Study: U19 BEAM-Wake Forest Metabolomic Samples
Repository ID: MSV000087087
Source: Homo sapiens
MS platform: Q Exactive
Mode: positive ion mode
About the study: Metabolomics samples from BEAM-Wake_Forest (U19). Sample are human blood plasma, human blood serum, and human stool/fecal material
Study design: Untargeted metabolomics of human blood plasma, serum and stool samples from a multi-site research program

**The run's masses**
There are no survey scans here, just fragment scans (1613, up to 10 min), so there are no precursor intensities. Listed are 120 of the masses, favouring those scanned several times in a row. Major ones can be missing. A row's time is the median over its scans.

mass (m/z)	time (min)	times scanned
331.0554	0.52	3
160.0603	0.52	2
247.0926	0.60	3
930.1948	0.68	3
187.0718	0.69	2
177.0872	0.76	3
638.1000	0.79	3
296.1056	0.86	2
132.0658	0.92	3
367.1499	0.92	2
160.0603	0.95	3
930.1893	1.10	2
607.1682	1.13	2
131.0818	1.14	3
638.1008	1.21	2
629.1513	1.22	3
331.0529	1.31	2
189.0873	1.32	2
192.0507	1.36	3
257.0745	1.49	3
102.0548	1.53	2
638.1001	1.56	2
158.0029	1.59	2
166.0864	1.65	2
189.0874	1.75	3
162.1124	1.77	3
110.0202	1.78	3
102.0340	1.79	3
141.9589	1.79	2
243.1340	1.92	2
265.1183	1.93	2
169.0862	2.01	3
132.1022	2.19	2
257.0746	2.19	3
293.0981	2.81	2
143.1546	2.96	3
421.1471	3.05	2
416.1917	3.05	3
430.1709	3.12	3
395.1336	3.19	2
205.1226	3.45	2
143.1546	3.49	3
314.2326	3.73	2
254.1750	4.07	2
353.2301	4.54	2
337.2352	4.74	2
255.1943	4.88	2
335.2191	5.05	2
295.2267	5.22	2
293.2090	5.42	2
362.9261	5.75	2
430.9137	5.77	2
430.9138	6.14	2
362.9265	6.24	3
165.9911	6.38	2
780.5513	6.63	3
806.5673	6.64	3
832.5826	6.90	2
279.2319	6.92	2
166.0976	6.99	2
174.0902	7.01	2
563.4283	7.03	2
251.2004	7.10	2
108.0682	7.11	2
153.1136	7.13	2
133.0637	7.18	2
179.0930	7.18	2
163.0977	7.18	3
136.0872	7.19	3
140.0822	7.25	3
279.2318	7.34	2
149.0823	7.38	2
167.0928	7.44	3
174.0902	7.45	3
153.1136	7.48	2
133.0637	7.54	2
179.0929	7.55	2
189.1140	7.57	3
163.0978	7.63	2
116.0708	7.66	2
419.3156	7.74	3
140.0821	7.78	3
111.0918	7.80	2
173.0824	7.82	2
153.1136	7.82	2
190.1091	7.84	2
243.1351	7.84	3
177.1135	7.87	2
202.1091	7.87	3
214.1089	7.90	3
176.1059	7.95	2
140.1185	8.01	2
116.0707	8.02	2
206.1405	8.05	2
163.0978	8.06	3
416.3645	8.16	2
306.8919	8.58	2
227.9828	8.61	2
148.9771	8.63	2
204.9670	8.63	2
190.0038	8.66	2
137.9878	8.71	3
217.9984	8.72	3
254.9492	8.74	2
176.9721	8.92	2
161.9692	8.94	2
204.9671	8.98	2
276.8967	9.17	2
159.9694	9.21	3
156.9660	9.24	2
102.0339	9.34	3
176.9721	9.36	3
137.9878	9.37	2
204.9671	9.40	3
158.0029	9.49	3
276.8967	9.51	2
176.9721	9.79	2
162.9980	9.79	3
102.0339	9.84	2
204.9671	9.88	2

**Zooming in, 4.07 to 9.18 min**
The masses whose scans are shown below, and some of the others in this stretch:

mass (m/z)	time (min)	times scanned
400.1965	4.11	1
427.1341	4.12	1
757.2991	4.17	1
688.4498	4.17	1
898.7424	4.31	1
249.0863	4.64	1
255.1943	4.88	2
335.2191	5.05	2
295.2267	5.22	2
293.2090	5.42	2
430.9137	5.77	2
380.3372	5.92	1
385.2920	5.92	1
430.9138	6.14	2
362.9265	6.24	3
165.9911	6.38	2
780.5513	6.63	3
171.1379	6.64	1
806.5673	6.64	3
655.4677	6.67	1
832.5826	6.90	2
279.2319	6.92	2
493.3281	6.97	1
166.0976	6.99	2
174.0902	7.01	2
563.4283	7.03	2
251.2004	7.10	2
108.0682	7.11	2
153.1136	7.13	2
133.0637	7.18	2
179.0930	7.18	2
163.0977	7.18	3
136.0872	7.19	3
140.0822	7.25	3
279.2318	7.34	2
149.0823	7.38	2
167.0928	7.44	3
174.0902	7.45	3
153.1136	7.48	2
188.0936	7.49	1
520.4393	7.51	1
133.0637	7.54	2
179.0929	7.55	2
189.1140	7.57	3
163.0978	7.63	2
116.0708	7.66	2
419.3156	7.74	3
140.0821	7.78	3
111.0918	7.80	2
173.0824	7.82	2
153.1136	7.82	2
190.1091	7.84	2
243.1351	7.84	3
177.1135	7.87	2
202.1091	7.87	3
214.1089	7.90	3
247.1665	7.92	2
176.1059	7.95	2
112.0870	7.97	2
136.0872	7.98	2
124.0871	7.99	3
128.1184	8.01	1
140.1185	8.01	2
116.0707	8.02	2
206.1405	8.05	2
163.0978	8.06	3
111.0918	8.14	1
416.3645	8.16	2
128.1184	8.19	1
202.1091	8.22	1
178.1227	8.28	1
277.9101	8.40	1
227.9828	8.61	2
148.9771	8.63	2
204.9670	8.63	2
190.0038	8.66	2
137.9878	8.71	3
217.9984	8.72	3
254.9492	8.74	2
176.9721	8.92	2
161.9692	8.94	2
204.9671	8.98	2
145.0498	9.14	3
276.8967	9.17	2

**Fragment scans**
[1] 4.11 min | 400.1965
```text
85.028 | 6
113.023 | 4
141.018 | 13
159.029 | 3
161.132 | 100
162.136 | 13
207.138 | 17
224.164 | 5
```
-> Likely CC(C)Cc1ccc(C(C)C(=O)OC2OC(C(=O)O)C(O)C(O)C2O)cc1 or a close isomer (C19H26O8, [M+NH4]+).
Assigned peaks: 224.164 = C13H22NO2+ | 207.138 = C13H19O2+ | 161.132 = C12H17+ | 141.018 = C6H5O4+ | 113.023 = C5H5O3+ | 85.028 = C4H5O2+

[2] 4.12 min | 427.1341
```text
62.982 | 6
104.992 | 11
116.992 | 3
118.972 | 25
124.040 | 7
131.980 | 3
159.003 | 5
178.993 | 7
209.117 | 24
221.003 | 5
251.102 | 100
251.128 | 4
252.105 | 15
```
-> Elutes with scan 1, and together they fit one molecule, C19H26O8, as [M+NH4]+ there and [M+2Na-H]+ here. Without that clue: Precursor loses C6H8O6 to 251.102. Fragments with one fitting formula: 124.040 C6H6NO2+. Ranked ion formulas (unconfirmed): C20H28O6PS+, score 0.41.

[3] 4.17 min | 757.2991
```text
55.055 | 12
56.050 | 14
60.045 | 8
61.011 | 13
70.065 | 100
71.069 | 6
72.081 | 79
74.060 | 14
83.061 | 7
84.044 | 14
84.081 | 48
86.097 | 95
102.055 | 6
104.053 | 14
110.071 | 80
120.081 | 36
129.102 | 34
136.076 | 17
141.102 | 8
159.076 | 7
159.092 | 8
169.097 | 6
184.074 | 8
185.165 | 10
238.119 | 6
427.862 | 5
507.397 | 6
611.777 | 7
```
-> Fragments with one fitting formula: 169.097 C8H13N2O2+, 159.092 C10H11N2+, 159.076 C6H11N2O3+, 141.102 C7H13N2O+, 136.076 C8H10NO+, 129.102 C6H13N2O+, 120.081 C8H10N+, 110.071 C5H8N3+, 102.055 C4H8NO2+, 86.097 C5H12N+, 84.081 C5H10N+, 84.044 C4H6NO+, 83.061 C4H7N2+, 74.060 C3H8NO+, 72.081 C4H10N+, 70.065 C4H8N+, 60.045 C2H6NO+, 56.050 C3H6N+, 55.055 C4H7+.

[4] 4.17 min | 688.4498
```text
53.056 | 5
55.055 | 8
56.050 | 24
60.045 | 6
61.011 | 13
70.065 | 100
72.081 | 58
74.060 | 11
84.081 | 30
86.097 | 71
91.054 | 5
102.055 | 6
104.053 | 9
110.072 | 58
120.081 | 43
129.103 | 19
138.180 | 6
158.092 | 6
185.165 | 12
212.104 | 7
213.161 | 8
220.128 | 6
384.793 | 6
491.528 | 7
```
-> Fragments with one fitting formula: 158.092 C6H12N3O2+, 129.103 C6H13N2O+, 120.081 C8H10N+, 110.072 C5H8N3+, 102.055 C4H8NO2+, 91.054 C7H7+, 86.097 C5H12N+, 84.081 C5H10N+, 74.060 C3H8NO+, 72.081 C4H10N+, 70.065 C4H8N+, 60.045 C2H6NO+, 56.050 C3H6N+, 55.055 C4H7+.

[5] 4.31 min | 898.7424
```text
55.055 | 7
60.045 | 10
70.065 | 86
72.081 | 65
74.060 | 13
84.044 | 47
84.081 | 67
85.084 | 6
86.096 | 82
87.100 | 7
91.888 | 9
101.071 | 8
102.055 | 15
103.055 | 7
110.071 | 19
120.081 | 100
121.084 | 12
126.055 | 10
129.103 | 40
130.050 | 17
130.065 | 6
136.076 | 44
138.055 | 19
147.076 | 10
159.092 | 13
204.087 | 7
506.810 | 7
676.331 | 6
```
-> Fragments with one fitting formula: 159.092 C10H11N2+, 147.076 C5H11N2O3+, 138.055 C7H8NO2+, 136.076 C8H10NO+, 130.065 C9H8N+, 130.050 C5H8NO3+, 129.103 C6H13N2O+, 126.055 C6H8NO2+, 120.081 C8H10N+, 110.071 C5H8N3+, 103.055 C8H7+, 102.055 C4H8NO2+, 101.071 C4H9N2O+, 86.096 C5H12N+, 84.081 C5H10N+, 84.044 C4H6NO+, 74.060 C3H8NO+, 72.081 C4H10N+, 70.065 C4H8N+, 60.045 C2H6NO+, 55.055 C4H7+.

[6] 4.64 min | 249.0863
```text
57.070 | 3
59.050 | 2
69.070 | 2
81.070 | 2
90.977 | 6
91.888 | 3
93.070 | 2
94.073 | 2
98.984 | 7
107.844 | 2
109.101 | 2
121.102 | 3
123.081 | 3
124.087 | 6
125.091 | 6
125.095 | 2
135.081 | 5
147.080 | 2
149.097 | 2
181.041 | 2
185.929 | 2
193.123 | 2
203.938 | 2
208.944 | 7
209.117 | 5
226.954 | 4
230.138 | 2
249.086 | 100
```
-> Fragments with one fitting formula: 149.097 C10H13O+, 135.081 C9H11O+, 123.081 C8H11O+, 93.070 C7H9+, 81.070 C6H9+, 69.070 C5H9+, 59.050 C3H7O+, 57.070 C4H9+.

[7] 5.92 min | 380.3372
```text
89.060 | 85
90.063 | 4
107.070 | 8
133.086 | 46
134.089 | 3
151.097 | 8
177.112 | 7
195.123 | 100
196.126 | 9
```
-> Tentatively 3,6,9,12-Tetraoxatetracosan-1-ol, CCCCCCCCCCCCOCCOCCOCCOCCO or a related isomer (C20H42O5, [M+NH4]+).
Assigned peaks: 195.123 = C8H19O5+ | 151.097 = C6H15O4+ | 107.070 = C4H11O3+

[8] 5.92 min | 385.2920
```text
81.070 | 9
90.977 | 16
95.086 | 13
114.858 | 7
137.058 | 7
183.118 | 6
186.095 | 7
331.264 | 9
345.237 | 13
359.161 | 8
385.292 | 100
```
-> Appears at about the same time as scan 7, and together they fit one molecule, C20H42O5, as [M+NH4]+ there and [M+Na]+ here. The ion is then C20H42NaO5+.

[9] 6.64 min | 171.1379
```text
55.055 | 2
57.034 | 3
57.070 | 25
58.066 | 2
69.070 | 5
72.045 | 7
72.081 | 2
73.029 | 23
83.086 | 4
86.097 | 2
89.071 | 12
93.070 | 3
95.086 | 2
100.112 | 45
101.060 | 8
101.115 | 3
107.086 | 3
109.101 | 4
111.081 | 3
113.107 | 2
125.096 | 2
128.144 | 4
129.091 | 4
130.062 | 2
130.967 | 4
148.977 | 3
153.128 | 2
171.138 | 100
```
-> Best ion formula, uncertain: C10H19O2+.

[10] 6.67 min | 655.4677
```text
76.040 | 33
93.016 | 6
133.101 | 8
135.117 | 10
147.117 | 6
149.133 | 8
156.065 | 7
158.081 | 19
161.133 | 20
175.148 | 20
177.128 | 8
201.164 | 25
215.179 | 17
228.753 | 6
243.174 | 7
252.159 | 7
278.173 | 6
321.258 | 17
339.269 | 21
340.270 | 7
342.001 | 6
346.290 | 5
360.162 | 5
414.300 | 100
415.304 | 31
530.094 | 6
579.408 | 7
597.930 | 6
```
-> C39H63N2O6+; most likely C39H59NO6 as [M+NH4]+. No structure assigned. Class: Steroids and steroid derivatives.
Candidates for C39H59NO6 [M+NH4]+, with the chance of each: CC(C)Cc1ccc(C(C)C(=O)OC2CCC3(C)C(C2)CC(O)C2C3CCC3(C)C(C(C)CCC(=O)NCC(=O)O)CCC23)cc1 (in silico) (0.10) | CC(C)Cc1ccc(C(C)C(=O)OC2CC3CC(O)CCC3(C)C3CCC4(C)C(C(C)CCC(=O)NCC(=O)O)CCC4C23)cc1 (in silico) (0.04) | none of these (0.86)
Assigned peaks: 414.300 = C26H40NO3+ | 339.269 = C24H35O+ | 321.258 = C24H33+ | 252.159 = C14H22NO3+ | 243.174 = C17H23O+ | 215.179 = C16H23+ | 201.164 = C15H21+ | 177.128 = C12H17O+ | 175.148 = C13H19+ | 161.133 = C12H17+ | 158.081 = C7H12NO3+ | 156.065 = C7H10NO3+ | 149.133 = C11H17+ | 147.117 = C11H15+ | 135.117 = C10H15+ | 133.101 = C10H13+ | 76.040 = C2H6NO2+

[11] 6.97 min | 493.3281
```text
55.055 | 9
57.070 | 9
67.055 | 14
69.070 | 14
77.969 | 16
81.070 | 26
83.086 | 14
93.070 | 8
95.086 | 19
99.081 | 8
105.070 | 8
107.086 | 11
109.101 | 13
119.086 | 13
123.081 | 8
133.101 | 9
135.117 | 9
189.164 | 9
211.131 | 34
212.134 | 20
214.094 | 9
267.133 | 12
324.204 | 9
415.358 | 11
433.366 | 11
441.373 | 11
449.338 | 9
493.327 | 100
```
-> Precursor loses CO2 to 449.338. Fragments with one fitting formula: 135.117 C10H15+, 133.101 C10H13+, 123.081 C8H11O+, 119.086 C9H11+, 109.101 C8H13+, 107.086 C8H11+, 105.070 C8H9+, 99.081 C6H11O+, 95.086 C7H11+, 93.070 C7H9+, 83.086 C6H11+, 81.070 C6H9+, 69.070 C5H9+, 67.055 C5H7+, 57.070 C4H9+, 55.055 C4H7+.

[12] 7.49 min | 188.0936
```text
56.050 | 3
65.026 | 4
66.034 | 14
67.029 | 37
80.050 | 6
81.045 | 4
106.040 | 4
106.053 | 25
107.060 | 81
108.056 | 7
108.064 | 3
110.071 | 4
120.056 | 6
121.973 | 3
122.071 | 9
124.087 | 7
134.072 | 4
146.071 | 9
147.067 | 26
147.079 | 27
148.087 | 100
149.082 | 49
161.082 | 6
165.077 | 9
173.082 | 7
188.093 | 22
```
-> Best ion formula, uncertain: C9H10N5+. Possibly formed in the source.
Assigned peaks: 188.093 = precursor | 161.082 = C8H9N4+ | 149.082 = C7H9N4+ | 148.087 = C8H10N3+ | 147.079 = C8H9N3+• | 147.067 = C7H7N4+ | 146.071 = C8H8N3+ | 122.071 = C6H8N3+ | 120.056 = C6H6N3+ | 110.071 = C5H8N3+ | 107.060 = C6H7N2+ | 106.053 = C6H6N2+• | 106.040 = C5H4N3+ | 80.050 = C5H6N+ | 67.029 = C3H3N2+ | 66.034 = C4H4N+

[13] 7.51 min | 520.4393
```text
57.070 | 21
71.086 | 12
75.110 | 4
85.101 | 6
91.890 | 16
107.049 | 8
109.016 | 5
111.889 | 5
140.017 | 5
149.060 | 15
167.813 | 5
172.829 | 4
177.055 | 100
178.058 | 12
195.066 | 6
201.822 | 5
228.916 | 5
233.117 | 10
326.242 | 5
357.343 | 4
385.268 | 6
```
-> Ranked ion formulas (unconfirmed): C29H62NO4S+, score 0.52. If C29H62NO4S+: assigned product ions: 107.049 C7H7O+, 85.101 C6H13+, 71.086 C5H11+, 57.070 C4H9+.

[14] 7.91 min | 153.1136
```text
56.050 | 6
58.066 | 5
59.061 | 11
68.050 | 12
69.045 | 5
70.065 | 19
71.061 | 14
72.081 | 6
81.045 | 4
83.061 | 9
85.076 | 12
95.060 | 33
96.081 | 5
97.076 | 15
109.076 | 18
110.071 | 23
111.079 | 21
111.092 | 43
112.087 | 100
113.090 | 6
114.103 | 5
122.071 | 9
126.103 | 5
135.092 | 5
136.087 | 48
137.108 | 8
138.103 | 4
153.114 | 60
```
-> Composition C7H13N4+; not identified further.
Assigned peaks: 153.114 = precursor | 136.087 = C7H10N3+ | 126.103 = C6H12N3+ | 122.071 = C6H8N3+ | 114.103 = C5H12N3+ | 112.087 = C5H10N3+ | 111.092 = C6H11N2+ | 110.071 = C5H8N3+ | 109.076 = C6H9N2+ | 97.076 = C5H9N2+ | 96.081 = C6H10N+ | 95.060 = C5H7N2+ | 85.076 = C4H9N2+ | 83.061 = C4H7N2+ | 81.045 = C4H5N2+ | 72.081 = C4H10N+ | 71.061 = C3H7N2+ | 70.065 = C4H8N+ | 69.045 = C3H5N2+ | 68.050 = C4H6N+ | 59.061 = C2H7N2+ | 58.066 = C3H8N+ | 56.050 = C3H6N+

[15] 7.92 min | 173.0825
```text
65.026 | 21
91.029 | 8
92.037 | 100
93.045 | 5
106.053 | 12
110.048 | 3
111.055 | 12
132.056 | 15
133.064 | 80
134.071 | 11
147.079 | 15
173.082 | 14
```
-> Composition C9H9N4+; not identified further. Possibly formed in the source.
Assigned peaks: 173.082 = precursor | 147.079 = C8H9N3+• | 134.071 = C7H8N3+ | 133.064 = C7H7N3+• | 132.056 = C7H6N3+ | 106.053 = C6H6N2+• | 93.045 = C5H5N2+ | 92.037 = C5H4N2+• | 91.029 = C5H3N2+ | 65.026 = C4H3N+•

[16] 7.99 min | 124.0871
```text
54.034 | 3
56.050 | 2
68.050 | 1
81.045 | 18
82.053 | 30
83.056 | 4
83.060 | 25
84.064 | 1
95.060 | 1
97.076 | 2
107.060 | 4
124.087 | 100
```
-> Composition C6H10N3+; not identified further.
Assigned peaks: 124.087 = precursor | 107.060 = C6H7N2+ | 97.076 = C5H9N2+ | 95.060 = C5H7N2+ | 83.060 = C4H7N2+ | 81.045 = C4H5N2+ | 68.050 = C4H6N+ | 56.050 = C3H6N+ | 54.034 = C3H4N+

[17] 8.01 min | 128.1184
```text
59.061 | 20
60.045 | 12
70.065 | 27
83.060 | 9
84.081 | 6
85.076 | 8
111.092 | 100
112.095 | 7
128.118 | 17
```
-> Composition C6H14N3+; not identified further.
Candidates for C6H13N3 [M+H]+, with the chance of each: 2-(2-methyl-4,5-dihydroimidazol-1-yl)ethanamine, CC1=NCCN1CCN (0.10) | none of these (0.90)
Assigned peaks: 128.118 = precursor | 111.092 = C6H11N2+ | 85.076 = C4H9N2+ | 84.081 = C5H10N+ | 83.060 = C4H7N2+ | 70.065 = C4H8N+ | 59.061 = C2H7N2+

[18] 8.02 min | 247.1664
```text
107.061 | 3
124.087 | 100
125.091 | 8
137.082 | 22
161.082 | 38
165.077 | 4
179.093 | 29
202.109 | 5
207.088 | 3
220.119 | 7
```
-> Composition C12H19N6+; not identified further.
Assigned peaks: 202.109 = C10H12N5+ | 161.082 = C8H9N4+ | 137.082 = C6H9N4+ | 124.087 = C6H10N3+

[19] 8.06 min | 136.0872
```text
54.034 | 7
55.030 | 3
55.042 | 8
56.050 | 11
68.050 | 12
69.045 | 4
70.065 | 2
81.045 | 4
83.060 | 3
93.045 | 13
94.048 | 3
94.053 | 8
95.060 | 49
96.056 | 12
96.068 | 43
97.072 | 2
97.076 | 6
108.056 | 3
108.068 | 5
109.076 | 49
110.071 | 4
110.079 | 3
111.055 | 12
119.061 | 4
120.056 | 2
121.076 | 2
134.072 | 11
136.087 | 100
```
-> Composition C7H10N3+; not identified further.
Assigned peaks: 136.087 = precursor | 120.056 = C6H6N3+ | 119.061 = C7H7N2+ | 110.071 = C5H8N3+ | 109.076 = C6H9N2+ | 108.056 = C5H6N3+ | 97.076 = C5H9N2+ | 96.056 = C4H6N3+ | 95.060 = C5H7N2+ | 94.053 = C5H6N2+• | 93.045 = C5H5N2+ | 83.060 = C4H7N2+ | 81.045 = C4H5N2+ | 69.045 = C3H5N2+ | 68.050 = C4H6N+ | 56.050 = C3H6N+ | 55.030 = C2H3N2+ | 54.034 = C3H4N+

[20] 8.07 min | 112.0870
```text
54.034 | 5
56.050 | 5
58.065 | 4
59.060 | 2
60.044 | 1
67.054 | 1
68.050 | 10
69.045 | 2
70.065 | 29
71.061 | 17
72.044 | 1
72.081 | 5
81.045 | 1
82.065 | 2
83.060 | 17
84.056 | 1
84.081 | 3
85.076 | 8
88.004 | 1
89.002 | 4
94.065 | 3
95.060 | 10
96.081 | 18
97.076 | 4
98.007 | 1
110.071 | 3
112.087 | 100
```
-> Composition C5H10N3+; not identified further.
Assigned peaks: 112.087 = precursor | 95.060 = C5H7N2+ | 85.076 = C4H9N2+ | 83.060 = C4H7N2+ | 81.045 = C4H5N2+ | 72.081 = C4H10N+ | 71.061 = C3H7N2+ | 70.065 = C4H8N+ | 69.045 = C3H5N2+ | 68.050 = C4H6N+ | 59.060 = C2H7N2+ | 58.065 = C3H8N+ | 56.050 = C3H6N+ | 54.034 = C3H4N+

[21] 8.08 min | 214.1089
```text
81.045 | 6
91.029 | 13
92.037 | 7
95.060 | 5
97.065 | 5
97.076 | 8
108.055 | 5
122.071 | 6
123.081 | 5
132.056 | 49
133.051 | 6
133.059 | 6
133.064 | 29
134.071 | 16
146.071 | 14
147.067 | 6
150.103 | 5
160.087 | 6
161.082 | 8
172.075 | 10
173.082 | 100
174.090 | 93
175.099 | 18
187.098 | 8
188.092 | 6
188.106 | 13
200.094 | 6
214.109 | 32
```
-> Composition C11H12N5+; not identified further.
Assigned peaks: 214.109 = precursor | 200.094 = C10H10N5+ | 188.106 = C10H12N4+• | 187.098 = C10H11N4+ | 175.099 = C9H11N4+ | 174.090 = C9H10N4+• | 173.082 = C9H9N4+ | 172.075 = C9H8N4+• | 161.082 = C8H9N4+ | 160.087 = C9H10N3+ | 147.067 = C7H7N4+ | 146.071 = C8H8N3+ | 134.071 = C7H8N3+ | 133.064 = C7H7N3+• | 133.051 = C6H5N4+ | 132.056 = C7H6N3+ | 122.071 = C6H8N3+ | 108.055 = C5H6N3+ | 97.076 = C5H9N2+ | 95.060 = C5H7N2+ | 91.029 = C5H3N2+ | 81.045 = C4H5N2+

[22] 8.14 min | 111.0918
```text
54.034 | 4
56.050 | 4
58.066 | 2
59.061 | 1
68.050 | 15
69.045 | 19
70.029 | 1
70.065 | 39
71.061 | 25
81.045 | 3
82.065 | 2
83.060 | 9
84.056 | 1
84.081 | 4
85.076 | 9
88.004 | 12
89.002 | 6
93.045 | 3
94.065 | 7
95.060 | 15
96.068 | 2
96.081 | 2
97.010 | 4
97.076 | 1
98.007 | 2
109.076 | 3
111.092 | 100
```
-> Composition C6H11N2+; not identified further.
Assigned peaks: 111.092 = precursor | 95.060 = C5H7N2+ | 94.065 = C6H8N+ | 85.076 = C4H9N2+ | 84.081 = C5H10N+ | 83.060 = C4H7N2+ | 82.065 = C5H8N+ | 81.045 = C4H5N2+ | 71.061 = C3H7N2+ | 70.065 = C4H8N+ | 69.045 = C3H5N2+ | 68.050 = C4H6N+ | 58.066 = C3H8N+ | 56.050 = C3H6N+ | 54.034 = C3H4N+

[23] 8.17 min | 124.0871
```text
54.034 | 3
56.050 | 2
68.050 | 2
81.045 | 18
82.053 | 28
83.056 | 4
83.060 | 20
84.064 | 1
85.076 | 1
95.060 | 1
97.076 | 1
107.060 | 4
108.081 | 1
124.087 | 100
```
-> Composition C6H10N3+; not identified further.
Assigned peaks: 124.087 = precursor | 107.060 = C6H7N2+ | 97.076 = C5H9N2+ | 95.060 = C5H7N2+ | 85.076 = C4H9N2+ | 83.060 = C4H7N2+ | 81.045 = C4H5N2+ | 68.050 = C4H6N+ | 56.050 = C3H6N+ | 54.034 = C3H4N+

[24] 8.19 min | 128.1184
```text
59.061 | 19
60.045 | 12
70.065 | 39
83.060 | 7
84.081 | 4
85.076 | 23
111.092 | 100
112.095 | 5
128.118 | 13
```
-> Composition C6H14N3+; not identified further.
Candidates for C6H13N3 [M+H]+, with the chance of each: 2-(2-methyl-4,5-dihydroimidazol-1-yl)ethanamine, CC1=NCCN1CCN (0.10) | none of these (0.90)
Assigned peaks: 128.118 = precursor | 111.092 = C6H11N2+ | 85.076 = C4H9N2+ | 84.081 = C5H10N+ | 83.060 = C4H7N2+ | 70.065 = C4H8N+ | 59.061 = C2H7N2+

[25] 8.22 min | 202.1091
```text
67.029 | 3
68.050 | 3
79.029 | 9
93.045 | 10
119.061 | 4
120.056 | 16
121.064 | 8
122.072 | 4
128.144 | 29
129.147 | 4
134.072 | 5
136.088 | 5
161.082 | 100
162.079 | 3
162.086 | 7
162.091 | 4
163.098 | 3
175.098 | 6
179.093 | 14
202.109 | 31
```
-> Composition C10H12N5+; not identified further.
Assigned peaks: 202.109 = precursor | 175.098 = C9H11N4+ | 161.082 = C8H9N4+ | 136.088 = C7H10N3+ | 134.072 = C7H8N3+ | 122.072 = C6H8N3+ | 120.056 = C6H6N3+ | 119.061 = C7H7N2+ | 93.045 = C5H5N2+ | 79.029 = C4H3N2+

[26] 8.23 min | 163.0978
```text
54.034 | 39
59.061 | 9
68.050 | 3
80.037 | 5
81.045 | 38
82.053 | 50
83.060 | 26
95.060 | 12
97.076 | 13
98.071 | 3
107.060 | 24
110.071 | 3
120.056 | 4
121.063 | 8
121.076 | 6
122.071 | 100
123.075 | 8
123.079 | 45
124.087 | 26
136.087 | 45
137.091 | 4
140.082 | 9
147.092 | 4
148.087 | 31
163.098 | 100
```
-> Composition C8H11N4+; not identified further.
Assigned peaks: 163.098 = precursor | 136.087 = C7H10N3+ | 124.087 = C6H10N3+ | 123.079 = C6H9N3+• | 122.071 = C6H8N3+ | 121.076 = C7H9N2+ | 120.056 = C6H6N3+ | 107.060 = C6H7N2+ | 97.076 = C5H9N2+ | 95.060 = C5H7N2+ | 83.060 = C4H7N2+ | 81.045 = C4H5N2+ | 59.061 = C2H7N2+ | 54.034 = C3H4N+

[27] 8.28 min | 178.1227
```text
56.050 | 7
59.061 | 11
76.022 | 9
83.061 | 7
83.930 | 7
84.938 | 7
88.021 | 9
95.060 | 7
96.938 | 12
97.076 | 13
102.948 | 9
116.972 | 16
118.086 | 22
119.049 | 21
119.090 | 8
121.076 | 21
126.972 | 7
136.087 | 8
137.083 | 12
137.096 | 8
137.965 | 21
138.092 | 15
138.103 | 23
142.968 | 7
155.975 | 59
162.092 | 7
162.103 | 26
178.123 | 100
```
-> Best ion formula, uncertain: C11H16NO+.

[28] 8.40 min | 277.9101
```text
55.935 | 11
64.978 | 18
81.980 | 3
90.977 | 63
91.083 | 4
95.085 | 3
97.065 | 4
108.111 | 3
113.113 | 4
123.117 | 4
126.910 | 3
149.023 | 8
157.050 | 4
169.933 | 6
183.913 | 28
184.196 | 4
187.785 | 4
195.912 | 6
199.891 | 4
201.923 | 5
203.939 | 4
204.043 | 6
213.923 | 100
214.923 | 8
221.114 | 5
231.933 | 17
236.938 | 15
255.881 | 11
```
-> Likely inorganic or metal-containing ion.

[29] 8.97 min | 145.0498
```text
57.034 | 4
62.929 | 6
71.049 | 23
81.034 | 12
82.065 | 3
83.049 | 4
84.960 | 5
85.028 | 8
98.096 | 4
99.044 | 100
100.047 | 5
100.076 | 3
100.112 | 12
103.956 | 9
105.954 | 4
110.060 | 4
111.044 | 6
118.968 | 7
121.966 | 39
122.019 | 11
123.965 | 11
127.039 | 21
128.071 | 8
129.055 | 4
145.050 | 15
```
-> Composition C6H9O4+; not identified further.
Assigned peaks: 145.050 = precursor | 127.039 = C6H7O3+ | 99.044 = C5H7O2+ | 85.028 = C4H5O2+ | 81.034 = C5H5O+ | 71.049 = C4H7O+

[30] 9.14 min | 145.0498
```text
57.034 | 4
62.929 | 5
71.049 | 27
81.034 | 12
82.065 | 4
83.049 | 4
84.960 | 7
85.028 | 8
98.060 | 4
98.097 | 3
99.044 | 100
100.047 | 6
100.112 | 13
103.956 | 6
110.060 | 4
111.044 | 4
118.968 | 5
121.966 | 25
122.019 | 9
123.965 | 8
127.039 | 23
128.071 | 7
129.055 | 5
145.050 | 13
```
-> Composition C6H9O4+; not identified further.
Assigned peaks: 145.050 = precursor | 127.039 = C6H7O3+ | 99.044 = C5H7O2+ | 85.028 = C4H5O2+ | 83.049 = C5H7O+ | 81.034 = C5H5O+ | 71.049 = C4H7O+

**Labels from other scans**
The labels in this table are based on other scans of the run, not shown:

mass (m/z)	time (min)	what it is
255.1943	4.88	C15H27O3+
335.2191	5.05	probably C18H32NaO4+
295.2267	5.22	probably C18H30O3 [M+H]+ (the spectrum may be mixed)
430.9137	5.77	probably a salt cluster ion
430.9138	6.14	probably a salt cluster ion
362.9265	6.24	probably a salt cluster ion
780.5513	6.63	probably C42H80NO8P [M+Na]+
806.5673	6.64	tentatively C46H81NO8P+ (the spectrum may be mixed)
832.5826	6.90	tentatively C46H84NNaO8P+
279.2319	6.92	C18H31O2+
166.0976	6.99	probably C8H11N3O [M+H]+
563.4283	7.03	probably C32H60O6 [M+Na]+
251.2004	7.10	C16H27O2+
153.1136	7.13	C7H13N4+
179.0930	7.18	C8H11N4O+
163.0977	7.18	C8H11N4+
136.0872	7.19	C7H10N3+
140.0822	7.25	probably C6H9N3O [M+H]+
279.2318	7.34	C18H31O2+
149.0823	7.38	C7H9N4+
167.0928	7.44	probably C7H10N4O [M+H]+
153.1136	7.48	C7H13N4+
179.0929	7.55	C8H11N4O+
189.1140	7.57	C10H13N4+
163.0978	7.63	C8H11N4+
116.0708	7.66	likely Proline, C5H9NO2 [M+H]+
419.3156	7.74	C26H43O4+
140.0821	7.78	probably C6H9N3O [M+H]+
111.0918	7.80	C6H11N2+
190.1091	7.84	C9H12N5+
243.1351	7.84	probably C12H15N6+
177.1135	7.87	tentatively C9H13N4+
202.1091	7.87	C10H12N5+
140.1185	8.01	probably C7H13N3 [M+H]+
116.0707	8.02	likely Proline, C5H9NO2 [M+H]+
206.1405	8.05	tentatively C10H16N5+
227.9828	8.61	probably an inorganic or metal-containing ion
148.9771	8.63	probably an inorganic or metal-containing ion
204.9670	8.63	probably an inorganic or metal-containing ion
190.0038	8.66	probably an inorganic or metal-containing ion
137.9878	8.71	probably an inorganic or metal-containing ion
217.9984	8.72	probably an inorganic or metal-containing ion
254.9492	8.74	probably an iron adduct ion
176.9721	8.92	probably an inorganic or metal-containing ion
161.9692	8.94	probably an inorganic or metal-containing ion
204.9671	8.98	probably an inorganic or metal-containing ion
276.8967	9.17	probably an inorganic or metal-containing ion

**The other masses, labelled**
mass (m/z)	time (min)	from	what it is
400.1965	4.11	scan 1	likely CC(C)Cc1ccc(C(C)C(=O)OC2OC(C(=O)O)C(O)C(O)C2O)cc1 or an isomer, C19H26O8 [M+NH4]+
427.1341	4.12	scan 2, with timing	probably [M+2Na-H]+ of the molecule that gives 400.1965 (C19H26O8)
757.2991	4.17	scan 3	no label
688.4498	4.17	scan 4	no label
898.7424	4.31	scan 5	no label
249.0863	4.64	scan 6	no label
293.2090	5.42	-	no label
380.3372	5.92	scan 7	tentatively 3,6,9,12-Tetraoxatetracosan-1-ol or an isomer, C20H42O5 [M+NH4]+, usually a lab contaminant
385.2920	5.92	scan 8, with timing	probably [M+Na]+ of the molecule that gives 380.3372 (tentatively 3,6,9,12-Tetraoxatetracosan-1-ol or an isomer), usually a lab contaminant
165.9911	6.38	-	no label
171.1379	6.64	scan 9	tentatively C10H19O2+
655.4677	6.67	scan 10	probably C39H59NO6 [M+NH4]+
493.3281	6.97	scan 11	no label
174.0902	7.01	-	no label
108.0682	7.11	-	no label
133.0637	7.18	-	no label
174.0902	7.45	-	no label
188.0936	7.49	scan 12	tentatively C9H10N5+
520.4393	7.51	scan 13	no label
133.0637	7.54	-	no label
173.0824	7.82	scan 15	probably C9H9N4+
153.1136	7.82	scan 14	C7H13N4+
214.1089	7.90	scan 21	C11H12N5+
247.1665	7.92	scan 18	C12H19N6+
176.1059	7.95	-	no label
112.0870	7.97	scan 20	C5H10N3+
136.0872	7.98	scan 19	C7H10N3+
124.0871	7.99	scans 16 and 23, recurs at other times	C6H10N3+ (perhaps background, or a peak's tail)
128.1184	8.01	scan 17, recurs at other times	C6H14N3+ (perhaps background, or a peak's tail)
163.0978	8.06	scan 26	C8H11N4+
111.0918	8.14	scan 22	C6H11N2+
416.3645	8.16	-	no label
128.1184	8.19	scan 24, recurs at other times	C6H14N3+ (perhaps background, or a peak's tail)
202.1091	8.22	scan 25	C10H12N5+
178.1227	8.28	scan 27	tentatively C11H16NO+
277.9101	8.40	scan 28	probably an inorganic or metal-containing ion
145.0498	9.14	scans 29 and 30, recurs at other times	C6H9O4+ (perhaps background, or a peak's tail)

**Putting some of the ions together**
- At 4.11 min, 2 masses probably come from one molecule, likely CC(C)Cc1ccc(C(C)C(=O)OC2OC(C(=O)O)C(O)C(O)C2O)cc1 or an isomer (C19H26O8): 400.1965 [M+NH4]+ and 427.1341 [M+2Na-H]+.
- At 5.92 min, 2 masses probably come from one molecule, tentatively 3,6,9,12-Tetraoxatetracosan-1-ol or an isomer (C20H42O5), usually a lab contaminant: 380.3372 [M+NH4]+ and 385.2920 [M+Na]+.